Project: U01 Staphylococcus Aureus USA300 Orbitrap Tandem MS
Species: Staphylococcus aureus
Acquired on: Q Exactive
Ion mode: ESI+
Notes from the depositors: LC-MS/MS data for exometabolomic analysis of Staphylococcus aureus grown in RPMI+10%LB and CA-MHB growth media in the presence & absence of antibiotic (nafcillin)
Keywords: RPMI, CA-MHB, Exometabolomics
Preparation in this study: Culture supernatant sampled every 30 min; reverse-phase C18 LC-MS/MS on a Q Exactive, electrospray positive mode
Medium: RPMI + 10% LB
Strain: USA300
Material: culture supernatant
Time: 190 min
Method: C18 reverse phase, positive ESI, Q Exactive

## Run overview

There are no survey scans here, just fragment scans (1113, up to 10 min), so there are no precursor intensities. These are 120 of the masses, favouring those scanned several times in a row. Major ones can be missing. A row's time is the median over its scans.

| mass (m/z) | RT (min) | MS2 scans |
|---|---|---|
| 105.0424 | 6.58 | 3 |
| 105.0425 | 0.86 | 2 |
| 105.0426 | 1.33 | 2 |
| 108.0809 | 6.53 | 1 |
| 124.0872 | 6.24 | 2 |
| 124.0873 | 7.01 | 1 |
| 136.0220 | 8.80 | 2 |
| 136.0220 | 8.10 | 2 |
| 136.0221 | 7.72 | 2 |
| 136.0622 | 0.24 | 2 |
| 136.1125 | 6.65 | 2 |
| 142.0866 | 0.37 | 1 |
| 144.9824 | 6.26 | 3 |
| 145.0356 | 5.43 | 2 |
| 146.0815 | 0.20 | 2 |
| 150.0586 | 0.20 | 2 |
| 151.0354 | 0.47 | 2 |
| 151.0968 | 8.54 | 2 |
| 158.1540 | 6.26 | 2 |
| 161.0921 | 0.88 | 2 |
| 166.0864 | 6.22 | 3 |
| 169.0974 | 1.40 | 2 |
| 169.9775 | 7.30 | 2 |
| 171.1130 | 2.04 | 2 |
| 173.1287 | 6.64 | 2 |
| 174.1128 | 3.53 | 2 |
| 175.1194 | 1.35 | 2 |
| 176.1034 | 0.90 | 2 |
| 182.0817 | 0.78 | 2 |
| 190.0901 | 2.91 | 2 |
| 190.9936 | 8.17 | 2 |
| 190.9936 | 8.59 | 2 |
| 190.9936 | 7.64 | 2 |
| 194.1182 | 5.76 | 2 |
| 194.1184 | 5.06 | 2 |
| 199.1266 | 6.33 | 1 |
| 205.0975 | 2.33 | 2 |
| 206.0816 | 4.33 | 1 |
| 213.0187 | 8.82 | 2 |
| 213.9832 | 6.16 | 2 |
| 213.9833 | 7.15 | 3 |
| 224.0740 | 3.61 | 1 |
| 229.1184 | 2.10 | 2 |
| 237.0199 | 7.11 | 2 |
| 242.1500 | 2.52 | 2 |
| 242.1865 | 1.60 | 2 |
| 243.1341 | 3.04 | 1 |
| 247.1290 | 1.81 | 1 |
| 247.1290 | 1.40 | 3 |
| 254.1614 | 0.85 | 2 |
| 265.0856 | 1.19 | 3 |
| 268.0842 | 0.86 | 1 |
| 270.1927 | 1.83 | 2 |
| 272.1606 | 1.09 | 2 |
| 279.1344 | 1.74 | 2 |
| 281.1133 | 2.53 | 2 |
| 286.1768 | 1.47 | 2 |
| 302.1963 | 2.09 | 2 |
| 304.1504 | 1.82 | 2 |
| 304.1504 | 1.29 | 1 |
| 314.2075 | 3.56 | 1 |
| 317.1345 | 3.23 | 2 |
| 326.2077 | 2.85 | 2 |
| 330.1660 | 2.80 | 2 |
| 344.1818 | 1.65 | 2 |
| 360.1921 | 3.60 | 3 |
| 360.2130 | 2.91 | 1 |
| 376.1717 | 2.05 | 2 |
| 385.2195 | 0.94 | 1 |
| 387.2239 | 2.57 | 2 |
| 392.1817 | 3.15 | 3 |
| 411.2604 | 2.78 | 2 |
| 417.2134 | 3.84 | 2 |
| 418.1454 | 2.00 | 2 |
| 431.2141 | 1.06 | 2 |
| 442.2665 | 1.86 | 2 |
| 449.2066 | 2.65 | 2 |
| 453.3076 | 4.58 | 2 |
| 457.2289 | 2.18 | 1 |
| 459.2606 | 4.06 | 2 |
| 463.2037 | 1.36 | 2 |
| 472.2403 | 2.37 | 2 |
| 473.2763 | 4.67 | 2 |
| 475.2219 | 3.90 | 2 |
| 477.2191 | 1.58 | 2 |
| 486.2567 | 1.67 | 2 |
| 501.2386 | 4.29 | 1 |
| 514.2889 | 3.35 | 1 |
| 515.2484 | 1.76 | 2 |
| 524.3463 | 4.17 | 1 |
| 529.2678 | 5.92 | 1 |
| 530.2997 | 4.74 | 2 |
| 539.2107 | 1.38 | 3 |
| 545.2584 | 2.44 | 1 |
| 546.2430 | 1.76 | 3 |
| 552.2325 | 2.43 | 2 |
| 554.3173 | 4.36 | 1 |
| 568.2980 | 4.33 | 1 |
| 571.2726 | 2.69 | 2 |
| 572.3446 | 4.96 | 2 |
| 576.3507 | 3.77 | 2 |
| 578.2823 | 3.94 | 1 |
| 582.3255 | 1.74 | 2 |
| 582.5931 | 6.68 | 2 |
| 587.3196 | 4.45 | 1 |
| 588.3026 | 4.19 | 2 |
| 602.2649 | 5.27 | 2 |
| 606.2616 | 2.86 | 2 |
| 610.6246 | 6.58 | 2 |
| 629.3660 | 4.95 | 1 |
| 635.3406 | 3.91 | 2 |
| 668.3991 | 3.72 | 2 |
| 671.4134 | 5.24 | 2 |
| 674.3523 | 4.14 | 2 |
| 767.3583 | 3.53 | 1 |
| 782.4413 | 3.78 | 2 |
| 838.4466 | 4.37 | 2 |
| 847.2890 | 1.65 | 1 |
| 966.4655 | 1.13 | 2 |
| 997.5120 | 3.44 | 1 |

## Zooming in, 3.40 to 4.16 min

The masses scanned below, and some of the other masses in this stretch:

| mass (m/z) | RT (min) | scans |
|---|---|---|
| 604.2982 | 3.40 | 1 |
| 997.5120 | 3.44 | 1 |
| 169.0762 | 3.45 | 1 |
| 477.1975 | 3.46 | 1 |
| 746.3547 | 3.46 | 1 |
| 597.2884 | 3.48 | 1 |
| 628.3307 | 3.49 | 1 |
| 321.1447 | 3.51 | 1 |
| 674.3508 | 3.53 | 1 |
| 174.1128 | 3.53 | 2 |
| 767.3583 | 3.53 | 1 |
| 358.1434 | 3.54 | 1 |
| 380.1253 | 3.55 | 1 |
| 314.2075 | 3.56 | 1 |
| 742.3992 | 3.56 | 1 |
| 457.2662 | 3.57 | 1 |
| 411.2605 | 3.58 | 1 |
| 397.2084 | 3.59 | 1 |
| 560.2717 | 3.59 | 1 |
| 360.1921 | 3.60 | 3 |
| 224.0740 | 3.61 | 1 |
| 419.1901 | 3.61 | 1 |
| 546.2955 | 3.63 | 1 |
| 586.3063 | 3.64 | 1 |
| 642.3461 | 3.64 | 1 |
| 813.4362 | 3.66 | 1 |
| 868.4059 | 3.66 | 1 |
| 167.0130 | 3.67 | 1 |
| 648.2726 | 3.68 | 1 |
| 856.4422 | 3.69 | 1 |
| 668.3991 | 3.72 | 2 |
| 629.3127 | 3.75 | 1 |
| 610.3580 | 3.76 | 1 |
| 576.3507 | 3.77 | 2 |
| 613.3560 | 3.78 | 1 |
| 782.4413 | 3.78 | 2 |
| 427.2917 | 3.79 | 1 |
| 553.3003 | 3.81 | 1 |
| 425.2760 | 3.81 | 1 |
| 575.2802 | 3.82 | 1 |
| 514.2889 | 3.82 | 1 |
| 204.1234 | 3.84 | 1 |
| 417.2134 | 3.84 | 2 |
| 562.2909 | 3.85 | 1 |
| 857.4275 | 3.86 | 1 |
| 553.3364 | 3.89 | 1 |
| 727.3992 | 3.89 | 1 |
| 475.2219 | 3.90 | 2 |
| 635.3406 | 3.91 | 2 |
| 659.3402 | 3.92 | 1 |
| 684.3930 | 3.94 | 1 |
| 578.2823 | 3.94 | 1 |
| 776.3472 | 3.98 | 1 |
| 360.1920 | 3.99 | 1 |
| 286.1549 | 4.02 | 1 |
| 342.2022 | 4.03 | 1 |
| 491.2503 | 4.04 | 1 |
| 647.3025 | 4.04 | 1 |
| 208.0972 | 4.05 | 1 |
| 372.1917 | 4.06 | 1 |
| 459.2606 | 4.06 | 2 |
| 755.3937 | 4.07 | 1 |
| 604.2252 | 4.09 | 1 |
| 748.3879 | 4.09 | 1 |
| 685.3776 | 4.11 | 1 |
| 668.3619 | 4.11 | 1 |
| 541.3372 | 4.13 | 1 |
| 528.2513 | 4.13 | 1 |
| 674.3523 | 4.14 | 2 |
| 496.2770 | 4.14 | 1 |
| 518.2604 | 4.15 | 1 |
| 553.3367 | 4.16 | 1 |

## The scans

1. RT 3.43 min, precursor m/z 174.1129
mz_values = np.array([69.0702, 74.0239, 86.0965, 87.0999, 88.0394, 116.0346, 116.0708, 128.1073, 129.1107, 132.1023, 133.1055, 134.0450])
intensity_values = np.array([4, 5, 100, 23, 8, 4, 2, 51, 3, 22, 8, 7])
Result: Neutral formula C8H15NO3 ([M+H]+); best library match N-acetyl-l-leucine, SMILES CC(=O)NC(CC(C)C)C(=O)O. Alternative with the same formula: N-Acetyl-D-allo-isoleucine (CCC(C)C(NC(C)=O)C(=O)O). Compound class: Organic acids and derivatives > Carboxylic acids and derivatives.
Assigned peaks:
  86.0965 = C5H12N+ (C3H4O3 lost)
  128.1073 = C7H14NO+ (CH2O2 lost)
  132.1023 = C6H14NO2+ (C2H2O lost)

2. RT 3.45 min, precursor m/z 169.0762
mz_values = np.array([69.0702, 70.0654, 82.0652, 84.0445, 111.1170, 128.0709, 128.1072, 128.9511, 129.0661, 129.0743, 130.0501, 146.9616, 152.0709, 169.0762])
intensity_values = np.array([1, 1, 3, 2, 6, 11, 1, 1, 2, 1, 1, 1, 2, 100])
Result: Small ions: 69.0702 C5H9+.

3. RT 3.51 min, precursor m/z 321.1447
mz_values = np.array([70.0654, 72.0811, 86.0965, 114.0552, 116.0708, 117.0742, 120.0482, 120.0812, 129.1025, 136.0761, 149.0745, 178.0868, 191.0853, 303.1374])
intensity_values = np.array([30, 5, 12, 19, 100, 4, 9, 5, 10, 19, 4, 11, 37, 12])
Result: Ion C16H21N2O5+, likely [M+H]+ of C16H20N2O5; structure open. Class: Carboxylic acids and derivatives.
Assigned peaks:
  70.0654 = C4H8N+
  72.0811 = C4H10N+
  86.0965 = C5H12N+
  114.0552 = C5H8NO2+
  116.0708 = C5H10NO2+
  120.0812 = C8H10N+
  129.1025 = C6H13N2O+
  136.0761 = C8H10NO+
  178.0868 = C10H12NO2+
  191.0853 = C15H11+
Possible structures for C16H20N2O5 [M+H]+ (probability):
  CC(=O)NC(Cc1ccc(O)cc1)C(=O)N1CCCC1C(=O)O (in silico) 20%
  none of these 80%

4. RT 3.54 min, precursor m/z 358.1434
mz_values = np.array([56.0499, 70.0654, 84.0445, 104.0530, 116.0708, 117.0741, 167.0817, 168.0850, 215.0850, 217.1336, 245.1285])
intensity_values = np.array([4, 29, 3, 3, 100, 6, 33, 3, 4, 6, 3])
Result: Ion C15H24N3O5S+, likely [M+H]+ of C15H23N3O5S; structure open.
Assigned peaks:
  70.0654 = C4H8N+
  116.0708 = C5H10NO2+
  167.0817 = C8H11N2O2+
  215.0850 = C9H15N2O2S+
  217.1336 = C13H17N2O+
Possible structures (probability):
  CSCCC(NC(=O)C1CCC(=O)N1)C(=O)N1CCCC1C(=O)O as [M+H]+ (in silico) 20%
  Glu-Met-Pro, CSCCC(NC(=O)C(N)CCC(=O)O)C(=O)N1CCCC1C(=O)O as [M+H-H2O]+ 5%
  none of these 75%

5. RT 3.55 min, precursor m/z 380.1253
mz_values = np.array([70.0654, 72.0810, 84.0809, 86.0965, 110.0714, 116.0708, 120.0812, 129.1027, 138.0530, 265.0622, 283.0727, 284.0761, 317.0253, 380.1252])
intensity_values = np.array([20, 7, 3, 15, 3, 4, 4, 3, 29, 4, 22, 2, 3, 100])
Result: Elutes with scan 4, and together they fit one molecule, C15H23N3O5S, as [M+H]+ there and [M+Na]+ here. That would make the ion C15H23N3NaO5S+.
Assigned peaks:
  70.0654 = C4H8N+
  72.0810 = C4H10N+
  84.0809 = C5H10N+
  86.0965 = C5H12N+
  110.0714 = C5H8N3+
  116.0708 = C5H10NO2+
  120.0812 = C8H10N+
  129.1027 = C6H13N2O+
  138.0530 = C5H9NNaO2+
  265.0622 = C10H14N2NaO3S+
  283.0727 = C10H16N2NaO4S+ (C5H7NO lost)
  380.1252 = C15H23N3NaO5S+ (precursor)

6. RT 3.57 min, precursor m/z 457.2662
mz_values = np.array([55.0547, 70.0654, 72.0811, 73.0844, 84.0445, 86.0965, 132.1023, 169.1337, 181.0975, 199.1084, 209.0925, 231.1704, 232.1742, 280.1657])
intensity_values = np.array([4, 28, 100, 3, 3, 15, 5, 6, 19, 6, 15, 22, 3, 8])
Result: Ion C21H37N4O7+, likely [M+H]+ of C21H36N4O7; structure open. Class: Polypeptides.
Assigned peaks:
  70.0654 = C4H8N+
  72.0811 = C4H10N+
  86.0965 = C5H12N+
  132.1023 = C6H14NO2+
  169.1337 = C9H17N2O+
  181.0975 = C9H13N2O2+
  199.1084 = C9H15N2O3+
  209.0925 = C10H13N2O3+
  231.1704 = C11H23N2O3+
  280.1657 = C14H22N3O3+
Possible structures for C21H36N4O7 [M+H]+ (probability):
  CC(C)CC(NC(=O)C(NC(=O)C1CCCN1C(=O)C(N)CCC(=O)O)C(C)C)C(=O)O (in silico) 13%
  CCC(C)C(NC(=O)C(NC(=O)C1CCCN1C(=O)C(N)CCC(=O)O)C(C)C)C(=O)O (in silico) 6%
  none of these 81%

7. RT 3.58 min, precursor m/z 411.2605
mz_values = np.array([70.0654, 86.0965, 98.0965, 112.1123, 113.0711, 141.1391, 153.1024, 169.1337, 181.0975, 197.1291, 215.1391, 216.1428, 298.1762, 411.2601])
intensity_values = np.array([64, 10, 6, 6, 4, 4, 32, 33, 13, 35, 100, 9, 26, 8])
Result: Ion C20H35N4O5+, likely [M+H]+ of C20H34N4O5; structure open. Class: Polypeptides.
Assigned peaks:
  70.0654 = C4H8N+
  86.0965 = C5H12N+
  98.0965 = C6H12N+
  112.1123 = C7H14N+
  113.0711 = C5H9N2O+
  153.1024 = C8H13N2O+
  169.1337 = C9H17N2O+
  181.0975 = C9H13N2O2+
  197.1291 = C10H17N2O2+
  215.1391 = C10H19N2O3+
  298.1762 = C14H24N3O4+
  411.2601 = C20H35N4O5+ (precursor)

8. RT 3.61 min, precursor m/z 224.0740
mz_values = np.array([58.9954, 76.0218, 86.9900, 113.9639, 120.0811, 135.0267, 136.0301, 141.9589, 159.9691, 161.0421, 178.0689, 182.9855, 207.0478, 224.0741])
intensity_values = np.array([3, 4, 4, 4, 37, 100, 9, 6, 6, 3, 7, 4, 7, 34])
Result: [M+H]+ of C11H13NO2S; best candidate, uncertain: 2-benzyl-1,3-thiazolidine-4-carboxylic acid, O=C(O)C1CSC(Cc2ccccc2)N1. Class: Carboxylic acids and derivatives.
Assigned peaks:
  113.9639 = C3NO2S+
  120.0811 = C8H10N+
  135.0267 = C8H7S+ (C3H7NO2 lost)
  178.0689 = C10H12NS+ (CH2O2 lost)
  207.0478 = C11H11O2S+ (NH3 lost)
  224.0741 = C11H14NO2S+ (precursor)
Possible structures for C11H13NO2S [M+H]+ (probability):
  2-benzyl-1,3-thiazolidine-4-carboxylic acid, O=C(O)C1CSC(Cc2ccccc2)N1 67%
  2-(4-methylphenyl)-1,3-thiazolidine-4-carboxylic acid, Cc1ccc(C2NC(C(=O)O)CS2)cc1 4%
  none of these 29%

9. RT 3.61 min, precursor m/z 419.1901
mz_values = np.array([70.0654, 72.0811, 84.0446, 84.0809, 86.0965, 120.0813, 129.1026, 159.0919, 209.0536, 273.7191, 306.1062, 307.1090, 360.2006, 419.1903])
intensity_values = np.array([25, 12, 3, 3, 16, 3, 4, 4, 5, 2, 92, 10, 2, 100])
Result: Ion C18H28N4NaO6+, likely [M+Na]+ of C18H28N4O6; structure open.
Assigned peaks:
  70.0654 = C4H8N+
  72.0811 = C4H10N+
  86.0965 = C5H12N+
  129.1026 = C6H13N2O+
  159.0919 = C10H11N2+
  209.0536 = C7H10N2NaO4+
  306.1062 = C12H17N3NaO5+
  419.1903 = C18H28N4NaO6+ (precursor)
Possible structures for C18H28N4O6 [M+Na]+ (probability):
  CCC(C)C(NC(=O)C1CCCN1C(=O)CNC(=O)C1CCC(=O)N1)C(=O)O (in silico) 10%
  CC(C)CC(NC(=O)C1CCCN1C(=O)CNC(=O)C1CCC(=O)N1)C(=O)O (in silico) 4%
  none of these 86%

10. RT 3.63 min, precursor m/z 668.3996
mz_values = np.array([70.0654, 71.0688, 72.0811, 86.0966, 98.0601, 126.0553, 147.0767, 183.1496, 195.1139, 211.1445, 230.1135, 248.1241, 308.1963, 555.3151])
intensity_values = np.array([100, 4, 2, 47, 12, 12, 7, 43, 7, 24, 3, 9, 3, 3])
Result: [M+H]+ of C31H53N7O9; a weak lead is CCC(C)C(N)C(=O)N1CCCC1C(=O)N1CCCC1C(=O)NC(CC(C)C)C(=O)NC(C(=O)NC(CCC(N)=O)C(=O)O)C(C)O or something close to it. Class: Polypeptides.
Assigned peaks:
  70.0654 = C4H8N+
  86.0966 = C5H12N+
  98.0601 = C5H8NO+
  126.0553 = C6H8NO2+
  147.0767 = C5H11N2O3+
  183.1496 = C10H19N2O+
  195.1139 = C10H15N2O2+
  211.1445 = C11H19N2O2+
  248.1241 = C9H18N3O5+
Possible structures for C31H53N7O9 [M+H]+ (probability):
  CCC(C)C(N)C(=O)N1CCCC1C(=O)N1CCCC1C(=O)NC(CC(C)C)C(=O)NC(C(=O)NC(CCC(N)=O)C(=O)O)C(C)O 20%
  none of these 80%

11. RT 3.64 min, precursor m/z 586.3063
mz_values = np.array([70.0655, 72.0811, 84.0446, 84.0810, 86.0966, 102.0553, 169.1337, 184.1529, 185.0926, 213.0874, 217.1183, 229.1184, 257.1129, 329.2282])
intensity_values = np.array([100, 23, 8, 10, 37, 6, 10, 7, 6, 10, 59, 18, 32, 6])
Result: Small ions: 102.0553 C4H8NO2+, 86.0966 C5H12N+, 84.0810 C5H10N+, 84.0446 C4H6NO+, 72.0811 C4H10N+, 70.0655 C4H8N+. Often a marker: 86.0966 (leucine or isoleucine immonium), 70.0655 (proline immonium); isomers are possible.

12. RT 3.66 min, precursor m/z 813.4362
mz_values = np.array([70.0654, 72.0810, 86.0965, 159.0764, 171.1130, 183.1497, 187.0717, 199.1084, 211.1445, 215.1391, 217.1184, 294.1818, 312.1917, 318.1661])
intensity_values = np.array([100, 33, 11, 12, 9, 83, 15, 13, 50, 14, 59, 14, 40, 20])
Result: Ion C36H61N8O13+, likely [M+H]+ of C36H60N8O13; structure open. Class: Polypeptides.
Assigned peaks:
  70.0654 = C4H8N+
  72.0810 = C4H10N+
  86.0965 = C5H12N+
  159.0764 = C6H11N2O3+
  171.1130 = C8H15N2O2+
  183.1497 = C10H19N2O+
  187.0717 = C7H11N2O4+
  199.1084 = C9H15N2O3+
  211.1445 = C11H19N2O2+
  215.1391 = C10H19N2O3+
  217.1184 = C9H17N2O4+
  294.1818 = C15H24N3O3+
  312.1917 = C15H26N3O4+
  318.1661 = C13H24N3O6+

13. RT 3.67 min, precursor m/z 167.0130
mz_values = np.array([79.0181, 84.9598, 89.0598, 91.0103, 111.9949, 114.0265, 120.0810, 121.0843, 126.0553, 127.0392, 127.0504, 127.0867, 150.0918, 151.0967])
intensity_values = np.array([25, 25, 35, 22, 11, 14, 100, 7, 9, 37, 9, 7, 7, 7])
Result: Not annotated.

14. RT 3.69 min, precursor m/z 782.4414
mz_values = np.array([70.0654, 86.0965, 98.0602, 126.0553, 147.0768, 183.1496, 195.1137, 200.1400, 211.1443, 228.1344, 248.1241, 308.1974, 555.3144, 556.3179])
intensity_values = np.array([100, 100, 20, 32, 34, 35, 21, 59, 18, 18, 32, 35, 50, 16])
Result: [M+H]+ of C35H59N9O11; a weak lead is CCC(C)C(NC(=O)C(N)CC(N)=O)C(=O)N1CCCC1C(=O)N1CCCC1C(=O)NC(CC(C)C)C(=O)NC(C(=O)NC(CCC(N)=O)C(=O)O)C(C)O or something close to it. Class: Polypeptides.
Assigned peaks:
  70.0654 = C4H8N+
  86.0965 = C5H12N+
  98.0602 = C5H8NO+
  126.0553 = C6H8NO2+
  147.0768 = C5H11N2O3+
  183.1496 = C10H19N2O+
  195.1137 = C10H15N2O2+
  200.1400 = C9H18N3O2+
  211.1443 = C11H19N2O2+
  228.1344 = C10H18N3O3+
  248.1241 = C9H18N3O5+
  308.1974 = C16H26N3O3+
  555.3144 = C25H43N6O8+
Possible structures for C35H59N9O11 [M+H]+ (probability):
  CCC(C)C(NC(=O)C(N)CC(N)=O)C(=O)N1CCCC1C(=O)N1CCCC1C(=O)NC(CC(C)C)C(=O)NC(C(=O)NC(CCC(N)=O)C(=O)O)C(C)O 10%
  none of these 90%

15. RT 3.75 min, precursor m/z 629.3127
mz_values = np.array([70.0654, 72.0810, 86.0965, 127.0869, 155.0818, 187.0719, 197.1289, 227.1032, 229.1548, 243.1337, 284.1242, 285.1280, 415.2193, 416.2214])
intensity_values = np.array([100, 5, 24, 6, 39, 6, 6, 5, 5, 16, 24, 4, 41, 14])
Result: Ion C27H45N6O11+, likely [M+H]+ of C27H44N6O11; structure open.
Assigned peaks:
  70.0654 = C4H8N+
  72.0810 = C4H10N+
  86.0965 = C5H12N+
  127.0869 = C6H11N2O+
  155.0818 = C7H11N2O2+
  187.0719 = C7H11N2O4+
  197.1289 = C10H17N2O2+
  227.1032 = C10H15N2O4+
  229.1548 = C11H21N2O3+
  243.1337 = C11H19N2O4+
  284.1242 = C12H18N3O5+

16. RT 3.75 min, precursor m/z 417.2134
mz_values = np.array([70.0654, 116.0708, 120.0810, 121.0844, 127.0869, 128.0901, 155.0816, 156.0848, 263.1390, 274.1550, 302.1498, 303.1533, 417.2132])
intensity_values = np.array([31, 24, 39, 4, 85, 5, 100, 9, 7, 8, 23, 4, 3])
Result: Ion C21H29N4O5+, likely [M+H]+ of C21H28N4O5; structure open. Class: Polypeptides.
Assigned peaks:
  70.0654 = C4H8N+
  116.0708 = C5H10NO2+
  120.0810 = C8H10N+
  127.0869 = C6H11N2O+
  155.0816 = C7H11N2O2+
  263.1390 = C14H19N2O3+
  274.1550 = C15H20N3O2+
  302.1498 = C16H20N3O3+
  417.2132 = C21H29N4O5+ (precursor)
Possible structures for C21H28N4O5 [M+H]+ (probability):
  NCC(=O)N1CCCC1C(=O)NC(Cc1ccccc1)C(=O)N1CCCC1C(=O)O (in silico) 21%
  none of these 79%

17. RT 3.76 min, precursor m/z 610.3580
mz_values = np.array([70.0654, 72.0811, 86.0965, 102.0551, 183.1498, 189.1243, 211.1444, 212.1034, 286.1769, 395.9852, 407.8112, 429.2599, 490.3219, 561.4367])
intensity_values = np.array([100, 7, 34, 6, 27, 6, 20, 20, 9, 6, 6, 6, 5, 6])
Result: [M+H]+ of C28H47N7O8; a weak lead is CCC(C)C(N)C(=O)N1CCCC1C(=O)NC(CC(N)=O)C(=O)N1CCCC1C(=O)NC(C(=O)NCC(=O)O)C(C)CC or something close to it.
Assigned peaks:
  70.0654 = C4H8N+
  72.0811 = C4H10N+
  86.0965 = C5H12N+
  102.0551 = C4H8NO2+
  183.1498 = C10H19N2O+
  189.1243 = C8H17N2O3+
  211.1444 = C11H19N2O2+
  212.1034 = C9H14N3O3+
Possible structures for C28H47N7O8 [M+H]+ (probability):
  CCC(C)C(N)C(=O)N1CCCC1C(=O)NC(CC(N)=O)C(=O)N1CCCC1C(=O)NC(C(=O)NCC(=O)O)C(C)CC 10%
  none of these 90%

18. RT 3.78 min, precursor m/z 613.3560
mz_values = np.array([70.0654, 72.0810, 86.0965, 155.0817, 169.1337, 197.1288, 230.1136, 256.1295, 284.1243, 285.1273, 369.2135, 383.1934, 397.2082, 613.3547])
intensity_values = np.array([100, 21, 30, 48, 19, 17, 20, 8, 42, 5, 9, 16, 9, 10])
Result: Ion C28H49N6O9+, likely [M+H]+ of C28H48N6O9; structure open.
Assigned peaks:
  70.0654 = C4H8N+
  72.0810 = C4H10N+
  86.0965 = C5H12N+
  155.0817 = C7H11N2O2+
  169.1337 = C9H17N2O+
  197.1288 = C10H17N2O2+
  230.1136 = C9H16N3O4+
  256.1295 = C11H18N3O4+
  284.1243 = C12H18N3O5+
  383.1934 = C17H27N4O6+
  397.2082 = C18H29N4O6+
  613.3547 = C28H49N6O9+ (precursor)

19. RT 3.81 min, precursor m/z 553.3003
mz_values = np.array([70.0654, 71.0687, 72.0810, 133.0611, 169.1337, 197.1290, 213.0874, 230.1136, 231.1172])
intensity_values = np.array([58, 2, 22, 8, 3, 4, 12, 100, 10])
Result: The ion is C25H41N6O8+.
Assigned peaks:
  70.0654 = C4H8N+
  72.0810 = C4H10N+
  133.0611 = C4H9N2O3+
  213.0874 = C9H13N2O4+
  230.1136 = C9H16N3O4+

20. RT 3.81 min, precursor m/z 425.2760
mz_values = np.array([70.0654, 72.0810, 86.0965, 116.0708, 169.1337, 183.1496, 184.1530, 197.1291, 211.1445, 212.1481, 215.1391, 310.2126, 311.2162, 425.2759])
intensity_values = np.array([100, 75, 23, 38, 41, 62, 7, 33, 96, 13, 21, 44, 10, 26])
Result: Ion C21H37N4O5+, likely [M+H]+ of C21H36N4O5; structure open.
Assigned peaks:
  70.0654 = C4H8N+
  72.0810 = C4H10N+
  86.0965 = C5H12N+
  116.0708 = C5H10NO2+
  169.1337 = C9H17N2O+
  183.1496 = C10H19N2O+
  197.1291 = C10H17N2O2+
  211.1445 = C11H19N2O2+
  215.1391 = C10H19N2O3+
  310.2126 = C16H28N3O3+
  425.2759 = C21H37N4O5+ (precursor)
Possible structures for C21H36N4O5 [M+H]+ (probability):
  CC(C)CC(N)C(=O)N1CCCC1C(=O)NC(C(=O)N1CCCC1C(=O)O)C(C)C (in silico) 11%
  CCC(C)C(N)C(=O)N1CCCC1C(=O)NC(C(=O)N1CCCC1C(=O)O)C(C)C (in silico) 3%
  none of these 86%

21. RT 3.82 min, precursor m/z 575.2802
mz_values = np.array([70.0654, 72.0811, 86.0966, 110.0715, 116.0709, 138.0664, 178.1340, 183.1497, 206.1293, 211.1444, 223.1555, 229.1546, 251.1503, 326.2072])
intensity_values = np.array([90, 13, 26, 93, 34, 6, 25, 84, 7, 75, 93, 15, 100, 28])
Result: Ion C25H40N6NaO8+, likely [M+Na]+ of C25H40N6O8; structure open. Another ion of the same compound would help confirm this.
Assigned peaks:
  70.0654 = C4H8N+
  72.0811 = C4H10N+
  86.0966 = C5H12N+
  110.0715 = C5H8N3+
  116.0709 = C5H10NO2+
  138.0664 = C6H8N3O+
  178.1340 = C10H16N3+
  183.1497 = C10H19N2O+
  206.1293 = C11H16N3O+
  211.1444 = C11H19N2O2+
  229.1546 = C11H21N2O3+

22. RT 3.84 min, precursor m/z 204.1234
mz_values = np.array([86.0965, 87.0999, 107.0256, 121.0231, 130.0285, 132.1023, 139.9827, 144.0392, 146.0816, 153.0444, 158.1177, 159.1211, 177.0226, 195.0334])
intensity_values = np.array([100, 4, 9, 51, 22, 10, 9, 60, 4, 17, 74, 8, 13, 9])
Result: The ion is C9H18NO4+. Class: Carboxylic acids and derivatives.
Assigned peaks:
  86.0965 = C5H12N+
  132.1023 = C6H14NO2+ (C3H4O2 lost)
  158.1177 = C8H16NO2+ (CH2O2 lost)

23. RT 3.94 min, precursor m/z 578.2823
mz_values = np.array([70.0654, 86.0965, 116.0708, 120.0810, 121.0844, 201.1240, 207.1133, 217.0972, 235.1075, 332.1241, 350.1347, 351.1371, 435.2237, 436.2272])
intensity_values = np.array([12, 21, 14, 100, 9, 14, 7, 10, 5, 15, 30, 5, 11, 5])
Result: Small ions: 120.0810 C8H10N+, 116.0708 C5H10NO2+, 86.0965 C5H12N+, 70.0654 C4H8N+. Often a marker: 120.0810 (phenylalanine immonium), 86.0965 (leucine or isoleucine immonium); isomers are possible.

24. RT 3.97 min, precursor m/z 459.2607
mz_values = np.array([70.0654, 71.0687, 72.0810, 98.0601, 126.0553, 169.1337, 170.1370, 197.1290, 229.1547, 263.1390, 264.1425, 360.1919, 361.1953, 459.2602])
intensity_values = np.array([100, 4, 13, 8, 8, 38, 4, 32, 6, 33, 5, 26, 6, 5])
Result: Ion C24H35N4O5+, likely [M+H]+ of C24H34N4O5; structure open. Class: Polypeptides.
Assigned peaks:
  70.0654 = C4H8N+
  72.0810 = C4H10N+
  98.0601 = C5H8NO+
  126.0553 = C6H8NO2+
  169.1337 = C9H17N2O+
  197.1290 = C10H17N2O2+
  229.1547 = C11H21N2O3+
  263.1390 = C14H19N2O3+
  360.1919 = C19H26N3O4+ (C5H9NO lost)
  459.2602 = C24H35N4O5+ (precursor)
Possible structures for C24H34N4O5 [M+H]+ (probability):
  CC(C)C(N)C(=O)N1CCCC1C(=O)N1CCCC1C(=O)NC(Cc1ccccc1)C(=O)O (in silico) 22%
  none of these 78%

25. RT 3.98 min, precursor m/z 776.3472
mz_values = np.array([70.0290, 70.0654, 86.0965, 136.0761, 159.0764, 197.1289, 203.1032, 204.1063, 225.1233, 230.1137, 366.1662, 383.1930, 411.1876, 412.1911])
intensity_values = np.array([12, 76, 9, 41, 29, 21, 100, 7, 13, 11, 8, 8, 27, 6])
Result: Ion C35H50N7O13+, likely [M+H]+ of C35H49N7O13; structure open. Class: Polypeptides.
Assigned peaks:
  70.0290 = C3H4NO+
  70.0654 = C4H8N+
  86.0965 = C5H12N+
  136.0761 = C8H10NO+
  159.0764 = C6H11N2O3+
  197.1289 = C10H17N2O2+
  203.1032 = C8H15N2O4+
  225.1233 = C11H17N2O3+
  230.1137 = C9H16N3O4+
  366.1662 = C17H24N3O6+
Possible structures for C35H49N7O13 [M+H]+ (probability):
  CC(C)CC(NC(=O)C1CCC(=O)N1)C(=O)NC(CC(=O)O)C(=O)NC(C)C(=O)NC(Cc1ccc(O)cc1)C(=O)N1CCCC1C(=O)NC(CO)C(=O)O (in silico) 13%
  CCC(C)C(NC(=O)C1CCC(=O)N1)C(=O)NC(CC(=O)O)C(=O)NC(C)C(=O)NC(Cc1ccc(O)cc1)C(=O)N1CCCC1C(=O)NC(CO)C(=O)O (in silico) 5%
  none of these 82%

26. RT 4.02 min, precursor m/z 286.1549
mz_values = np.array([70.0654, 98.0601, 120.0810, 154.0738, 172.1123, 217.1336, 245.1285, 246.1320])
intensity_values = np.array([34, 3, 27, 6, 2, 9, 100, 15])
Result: Tentative composition C16H20N3O2+.
Assigned peaks:
  70.0654 = C4H8N+
  120.0810 = C8H10N+
  217.1336 = C13H17N2O+ (C3H3NO lost)
  245.1285 = C14H17N2O2+ (C2H3N lost)

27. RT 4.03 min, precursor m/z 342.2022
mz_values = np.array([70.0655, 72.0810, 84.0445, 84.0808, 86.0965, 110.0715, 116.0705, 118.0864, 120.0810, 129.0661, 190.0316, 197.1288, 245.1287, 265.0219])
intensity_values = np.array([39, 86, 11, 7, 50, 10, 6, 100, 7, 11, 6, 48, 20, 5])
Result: The ion is C16H28N3O5+.
Assigned peaks:
  70.0655 = C4H8N+
  72.0810 = C4H10N+
  84.0445 = C4H6NO+
  84.0808 = C5H10N+
  86.0965 = C5H12N+
  110.0715 = C5H8N3+
  116.0705 = C5H10NO2+
  118.0864 = C5H12NO2+
  120.0810 = C8H10N+
  129.0661 = C5H9N2O2+
  197.1288 = C10H17N2O2+
  245.1287 = C14H17N2O2+

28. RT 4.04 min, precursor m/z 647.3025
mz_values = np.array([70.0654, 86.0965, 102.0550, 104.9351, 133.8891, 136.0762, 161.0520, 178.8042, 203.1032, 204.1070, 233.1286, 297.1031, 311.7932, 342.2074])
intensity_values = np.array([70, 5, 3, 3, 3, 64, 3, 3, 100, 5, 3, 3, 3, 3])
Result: The ion is C30H43N6O10+. Class: Polypeptides.
Assigned peaks:
  70.0654 = C4H8N+
  86.0965 = C5H12N+
  136.0762 = C8H10NO+
  203.1032 = C8H15N2O4+

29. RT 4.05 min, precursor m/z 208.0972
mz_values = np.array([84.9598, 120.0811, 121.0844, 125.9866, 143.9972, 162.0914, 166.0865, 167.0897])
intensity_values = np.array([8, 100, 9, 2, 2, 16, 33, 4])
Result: [M+H]+ of N-acetylphenylalanine (C11H13NO3); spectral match. CC(=O)NC(Cc1ccccc1)C(=O)O. (Carboxylic acids and derivatives).
Assigned peaks:
  120.0811 = C8H10N+ phenylalanine immonium
  162.0914 = C10H12NO+ (CH2O2 lost)
  166.0865 = C9H12NO2+ (C2H2O lost)

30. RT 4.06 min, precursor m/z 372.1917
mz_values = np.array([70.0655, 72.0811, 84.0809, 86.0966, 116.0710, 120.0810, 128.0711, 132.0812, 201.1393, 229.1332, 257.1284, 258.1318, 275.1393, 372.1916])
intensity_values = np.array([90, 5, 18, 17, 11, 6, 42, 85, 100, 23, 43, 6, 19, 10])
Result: Ion C20H26N3O4+, likely [M+H]+ of C20H25N3O4; structure open. Class: Carboxylic acids and derivatives.
Assigned peaks:
  70.0655 = C4H8N+
  72.0811 = C4H10N+
  84.0809 = C5H10N+
  86.0966 = C5H12N+
  116.0710 = C5H10NO2+
  120.0810 = C8H10N+
  128.0711 = C6H10NO2+
  132.0812 = C9H10N+
  201.1393 = C13H17N2+
  229.1332 = C14H17N2O+
  257.1284 = C15H17N2O2+
  275.1393 = C15H19N2O3+ (C5H7NO lost)
  372.1916 = C20H26N3O4+ (precursor)
Possible structures for C20H25N3O4 [M+H]+ (probability):
  O=C(O)C1CCCN1C(=O)C(Cc1ccccc1)N1CN2CCCC2C1=O (in silico) 10%
  none of these 90%

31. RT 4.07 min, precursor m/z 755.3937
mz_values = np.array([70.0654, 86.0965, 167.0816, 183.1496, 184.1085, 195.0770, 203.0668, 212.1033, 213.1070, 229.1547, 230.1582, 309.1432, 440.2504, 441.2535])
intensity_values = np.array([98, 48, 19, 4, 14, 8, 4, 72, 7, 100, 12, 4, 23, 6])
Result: Ion C33H55N8O12+, likely [M+H]+ of C33H54N8O12; structure open.
Assigned peaks:
  70.0654 = C4H8N+
  86.0965 = C5H12N+
  167.0816 = C8H11N2O2+
  184.1085 = C8H14N3O2+
  195.0770 = C9H11N2O3+
  212.1033 = C9H14N3O3+
  229.1547 = C11H21N2O3+

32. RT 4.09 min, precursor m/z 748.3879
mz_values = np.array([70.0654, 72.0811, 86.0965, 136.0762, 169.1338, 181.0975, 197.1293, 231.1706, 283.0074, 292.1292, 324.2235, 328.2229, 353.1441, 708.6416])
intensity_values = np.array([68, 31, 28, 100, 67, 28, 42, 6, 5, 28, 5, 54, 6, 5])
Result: [M+H]+ of C35H53N7O11; a weak lead is CC(C)CC(NC(=O)C(NC(=O)C1CCCN1C(=O)C(CCC(=O)O)NC(=O)C(CCC(N)=O)NC(=O)C(N)Cc1ccc(O)cc1)C(C)C)C(=O)O or something close to it. Class: Carboxylic acids and derivatives.
Assigned peaks:
  70.0654 = C4H8N+
  72.0811 = C4H10N+
  86.0965 = C5H12N+
  136.0762 = C8H10NO+
  169.1338 = C9H17N2O+
  181.0975 = C9H13N2O2+
  197.1293 = C10H17N2O2+
  231.1706 = C11H23N2O3+
  292.1292 = C14H18N3O4+
  324.2235 = C12H30N5O5+
  328.2229 = C16H30N3O4+
  353.1441 = C14H25O10+

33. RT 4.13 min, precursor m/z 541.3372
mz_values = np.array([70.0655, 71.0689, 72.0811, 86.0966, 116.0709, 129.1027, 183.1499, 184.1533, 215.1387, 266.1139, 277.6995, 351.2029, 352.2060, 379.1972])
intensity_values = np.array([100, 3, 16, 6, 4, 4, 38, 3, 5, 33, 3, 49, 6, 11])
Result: Small ions: 86.0966 C5H12N+, 72.0811 C4H10N+, 70.0655 C4H8N+. Often a marker: 70.0655 (proline immonium); isomers are possible.

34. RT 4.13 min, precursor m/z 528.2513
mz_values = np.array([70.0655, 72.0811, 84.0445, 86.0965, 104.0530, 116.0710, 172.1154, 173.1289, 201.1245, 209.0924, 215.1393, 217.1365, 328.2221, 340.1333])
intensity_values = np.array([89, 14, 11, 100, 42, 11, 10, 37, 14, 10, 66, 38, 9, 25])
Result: Small ions: 173.1289 C8H17N2O2+, 116.0710 C5H10NO2+, 86.0965 C5H12N+, 84.0445 C4H6NO+, 72.0811 C4H10N+, 70.0655 C4H8N+. Often a marker: 86.0965 (leucine or isoleucine immonium), 70.0655 (proline immonium); isomers are possible.

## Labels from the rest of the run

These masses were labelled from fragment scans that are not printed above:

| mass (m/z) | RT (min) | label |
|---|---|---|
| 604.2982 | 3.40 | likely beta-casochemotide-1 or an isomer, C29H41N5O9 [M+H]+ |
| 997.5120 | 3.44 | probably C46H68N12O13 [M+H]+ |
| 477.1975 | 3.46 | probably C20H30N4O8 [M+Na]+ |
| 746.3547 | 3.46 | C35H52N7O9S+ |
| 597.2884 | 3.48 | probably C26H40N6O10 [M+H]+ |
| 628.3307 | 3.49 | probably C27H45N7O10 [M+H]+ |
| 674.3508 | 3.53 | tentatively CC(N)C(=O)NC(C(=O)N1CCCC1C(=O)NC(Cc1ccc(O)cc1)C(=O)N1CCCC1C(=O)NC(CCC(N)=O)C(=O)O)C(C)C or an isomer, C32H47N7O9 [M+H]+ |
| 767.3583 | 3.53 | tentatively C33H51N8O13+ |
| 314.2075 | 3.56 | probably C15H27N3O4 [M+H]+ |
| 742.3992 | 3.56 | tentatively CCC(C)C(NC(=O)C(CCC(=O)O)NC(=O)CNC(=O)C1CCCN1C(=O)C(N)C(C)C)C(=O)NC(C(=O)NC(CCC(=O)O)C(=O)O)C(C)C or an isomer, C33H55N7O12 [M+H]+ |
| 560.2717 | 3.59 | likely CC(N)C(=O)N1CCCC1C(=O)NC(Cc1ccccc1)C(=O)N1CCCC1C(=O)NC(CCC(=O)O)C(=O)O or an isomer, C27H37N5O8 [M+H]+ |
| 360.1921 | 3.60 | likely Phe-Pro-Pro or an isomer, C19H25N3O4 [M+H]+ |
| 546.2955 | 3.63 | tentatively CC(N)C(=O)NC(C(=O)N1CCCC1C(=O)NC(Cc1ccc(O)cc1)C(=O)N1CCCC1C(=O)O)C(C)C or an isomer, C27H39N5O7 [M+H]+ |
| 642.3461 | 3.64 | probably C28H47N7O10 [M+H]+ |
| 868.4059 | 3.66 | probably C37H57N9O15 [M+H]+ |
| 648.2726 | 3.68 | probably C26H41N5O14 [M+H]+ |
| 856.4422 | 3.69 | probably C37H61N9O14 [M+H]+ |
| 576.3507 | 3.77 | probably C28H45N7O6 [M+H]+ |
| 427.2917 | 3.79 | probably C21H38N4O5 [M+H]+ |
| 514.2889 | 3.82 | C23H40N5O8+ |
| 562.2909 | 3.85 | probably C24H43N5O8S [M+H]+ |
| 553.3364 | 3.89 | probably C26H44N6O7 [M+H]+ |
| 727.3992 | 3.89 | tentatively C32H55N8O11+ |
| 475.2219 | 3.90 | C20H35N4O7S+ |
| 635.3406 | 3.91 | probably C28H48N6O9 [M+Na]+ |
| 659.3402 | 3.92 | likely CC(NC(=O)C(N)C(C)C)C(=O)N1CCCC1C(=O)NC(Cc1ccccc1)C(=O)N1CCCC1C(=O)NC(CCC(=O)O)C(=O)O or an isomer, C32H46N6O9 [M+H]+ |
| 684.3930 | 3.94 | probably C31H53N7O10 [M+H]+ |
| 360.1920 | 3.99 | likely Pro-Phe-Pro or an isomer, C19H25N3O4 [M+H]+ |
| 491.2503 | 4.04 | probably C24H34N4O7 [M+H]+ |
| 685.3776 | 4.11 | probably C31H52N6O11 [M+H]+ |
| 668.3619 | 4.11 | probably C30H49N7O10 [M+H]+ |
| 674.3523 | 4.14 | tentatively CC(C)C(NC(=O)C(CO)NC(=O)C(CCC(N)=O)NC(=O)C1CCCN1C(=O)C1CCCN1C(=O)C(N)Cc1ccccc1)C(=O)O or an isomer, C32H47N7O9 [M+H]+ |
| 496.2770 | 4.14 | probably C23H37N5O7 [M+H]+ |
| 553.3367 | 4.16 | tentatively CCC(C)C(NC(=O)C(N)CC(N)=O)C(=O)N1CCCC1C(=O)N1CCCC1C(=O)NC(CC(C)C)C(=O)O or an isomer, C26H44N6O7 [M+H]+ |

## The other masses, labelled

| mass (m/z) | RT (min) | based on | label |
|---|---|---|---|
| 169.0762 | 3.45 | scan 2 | unknown |
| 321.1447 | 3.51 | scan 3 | probably C16H20N2O5 [M+H]+ |
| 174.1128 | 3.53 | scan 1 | putatively N-acetyl-l-leucine or an isomer, C8H15NO3 [M+H]+ |
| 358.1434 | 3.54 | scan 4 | probably C15H23N3O5S [M+H]+ |
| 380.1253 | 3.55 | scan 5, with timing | probably [M+Na]+ of the molecule that gives 358.1434 (C15H23N3O5S) |
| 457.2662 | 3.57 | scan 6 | probably C21H36N4O7 [M+H]+ |
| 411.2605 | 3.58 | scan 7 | probably C20H34N4O5 [M+H]+ |
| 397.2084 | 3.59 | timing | probably [M+H]+ of the molecule that gives 419.1901 (C18H28N4O6) |
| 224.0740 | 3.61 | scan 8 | tentatively 2-benzyl-1,3-thiazolidine-4-carboxylic acid, C11H13NO2S [M+H]+ |
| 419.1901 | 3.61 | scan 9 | probably C18H28N4O6 [M+Na]+ |
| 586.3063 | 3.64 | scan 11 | unknown |
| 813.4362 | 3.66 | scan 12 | probably C36H60N8O13 [M+H]+ |
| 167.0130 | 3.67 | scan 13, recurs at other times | unknown (perhaps background, or a peak's tail) |
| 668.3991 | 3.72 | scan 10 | tentatively CCC(C)C(N)C(=O)N1CCCC1C(=O)N1CCCC1C(=O)NC(CC(C)C)C(=O)NC(C(=O)NC(CCC(N)=O)C(=O)O)C(C)O or an isomer, C31H53N7O9 [M+H]+ |
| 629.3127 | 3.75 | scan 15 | probably C27H44N6O11 [M+H]+ |
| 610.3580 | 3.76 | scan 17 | tentatively CCC(C)C(N)C(=O)N1CCCC1C(=O)NC(CC(N)=O)C(=O)N1CCCC1C(=O)NC(C(=O)NCC(=O)O)C(C)CC or an isomer, C28H47N7O8 [M+H]+ |
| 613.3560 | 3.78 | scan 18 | probably C28H48N6O9 [M+H]+ |
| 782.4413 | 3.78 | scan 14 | tentatively CCC(C)C(NC(=O)C(N)CC(N)=O)C(=O)N1CCCC1C(=O)N1CCCC1C(=O)NC(CC(C)C)C(=O)NC(C(=O)NC(CCC(N)=O)C(=O)O)C(C)O or an isomer, C35H59N9O11 [M+H]+ |
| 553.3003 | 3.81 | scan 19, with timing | probably [M+H]+ of the molecule that gives 575.2802 (C25H40N6O8) |
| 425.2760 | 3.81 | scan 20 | probably C21H36N4O5 [M+H]+ |
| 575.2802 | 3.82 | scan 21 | probably C25H40N6O8 [M+Na]+ |
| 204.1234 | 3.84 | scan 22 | C9H18NO4+ |
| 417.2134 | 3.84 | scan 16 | probably C21H28N4O5 [M+H]+ |
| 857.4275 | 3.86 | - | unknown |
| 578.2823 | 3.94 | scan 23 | unknown |
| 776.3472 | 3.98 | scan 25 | probably C35H49N7O13 [M+H]+ |
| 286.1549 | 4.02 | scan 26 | tentatively C16H20N3O2+ |
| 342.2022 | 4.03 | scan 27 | C16H28N3O5+ |
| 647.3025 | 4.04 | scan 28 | C30H43N6O10+ |
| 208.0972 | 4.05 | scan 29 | putatively N-acetylphenylalanine, C11H13NO3 [M+H]+ |
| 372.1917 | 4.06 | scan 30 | probably C20H25N3O4 [M+H]+ |
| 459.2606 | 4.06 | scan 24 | probably C24H34N4O5 [M+H]+ |
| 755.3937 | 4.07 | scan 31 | probably C33H54N8O12 [M+H]+ |
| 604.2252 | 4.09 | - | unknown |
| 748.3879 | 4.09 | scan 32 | tentatively CC(C)CC(NC(=O)C(NC(=O)C1CCCN1C(=O)C(CCC(=O)O)NC(=O)C(CCC(N)=O)NC(=O)C(N)Cc1ccc(O)cc1)C(C)C)C(=O)O or an isomer, C35H53N7O11 [M+H]+ |
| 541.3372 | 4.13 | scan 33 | unknown |
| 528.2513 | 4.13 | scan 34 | unknown |
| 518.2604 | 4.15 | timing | probably [M+Na]+ of the molecule that gives 496.2770 (C23H37N5O7) |

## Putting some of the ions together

- At 3.54 min, 2 masses probably come from one molecule, C15H23N3O5S: 358.1434 [M+H]+ and 380.1253 [M+Na]+.
- At 3.61 min, 2 masses probably come from one molecule, C18H28N4O6: 419.1901 [M+Na]+ and 397.2084 [M+H]+.
- At 3.82 min, 2 masses probably come from one molecule, C25H40N6O8: 575.2802 [M+Na]+ and 553.3003 [M+H]+.
- At 4.14 min, 2 masses probably come from one molecule, C23H37N5O7: 496.2770 [M+H]+ and 518.2604 [M+Na]+.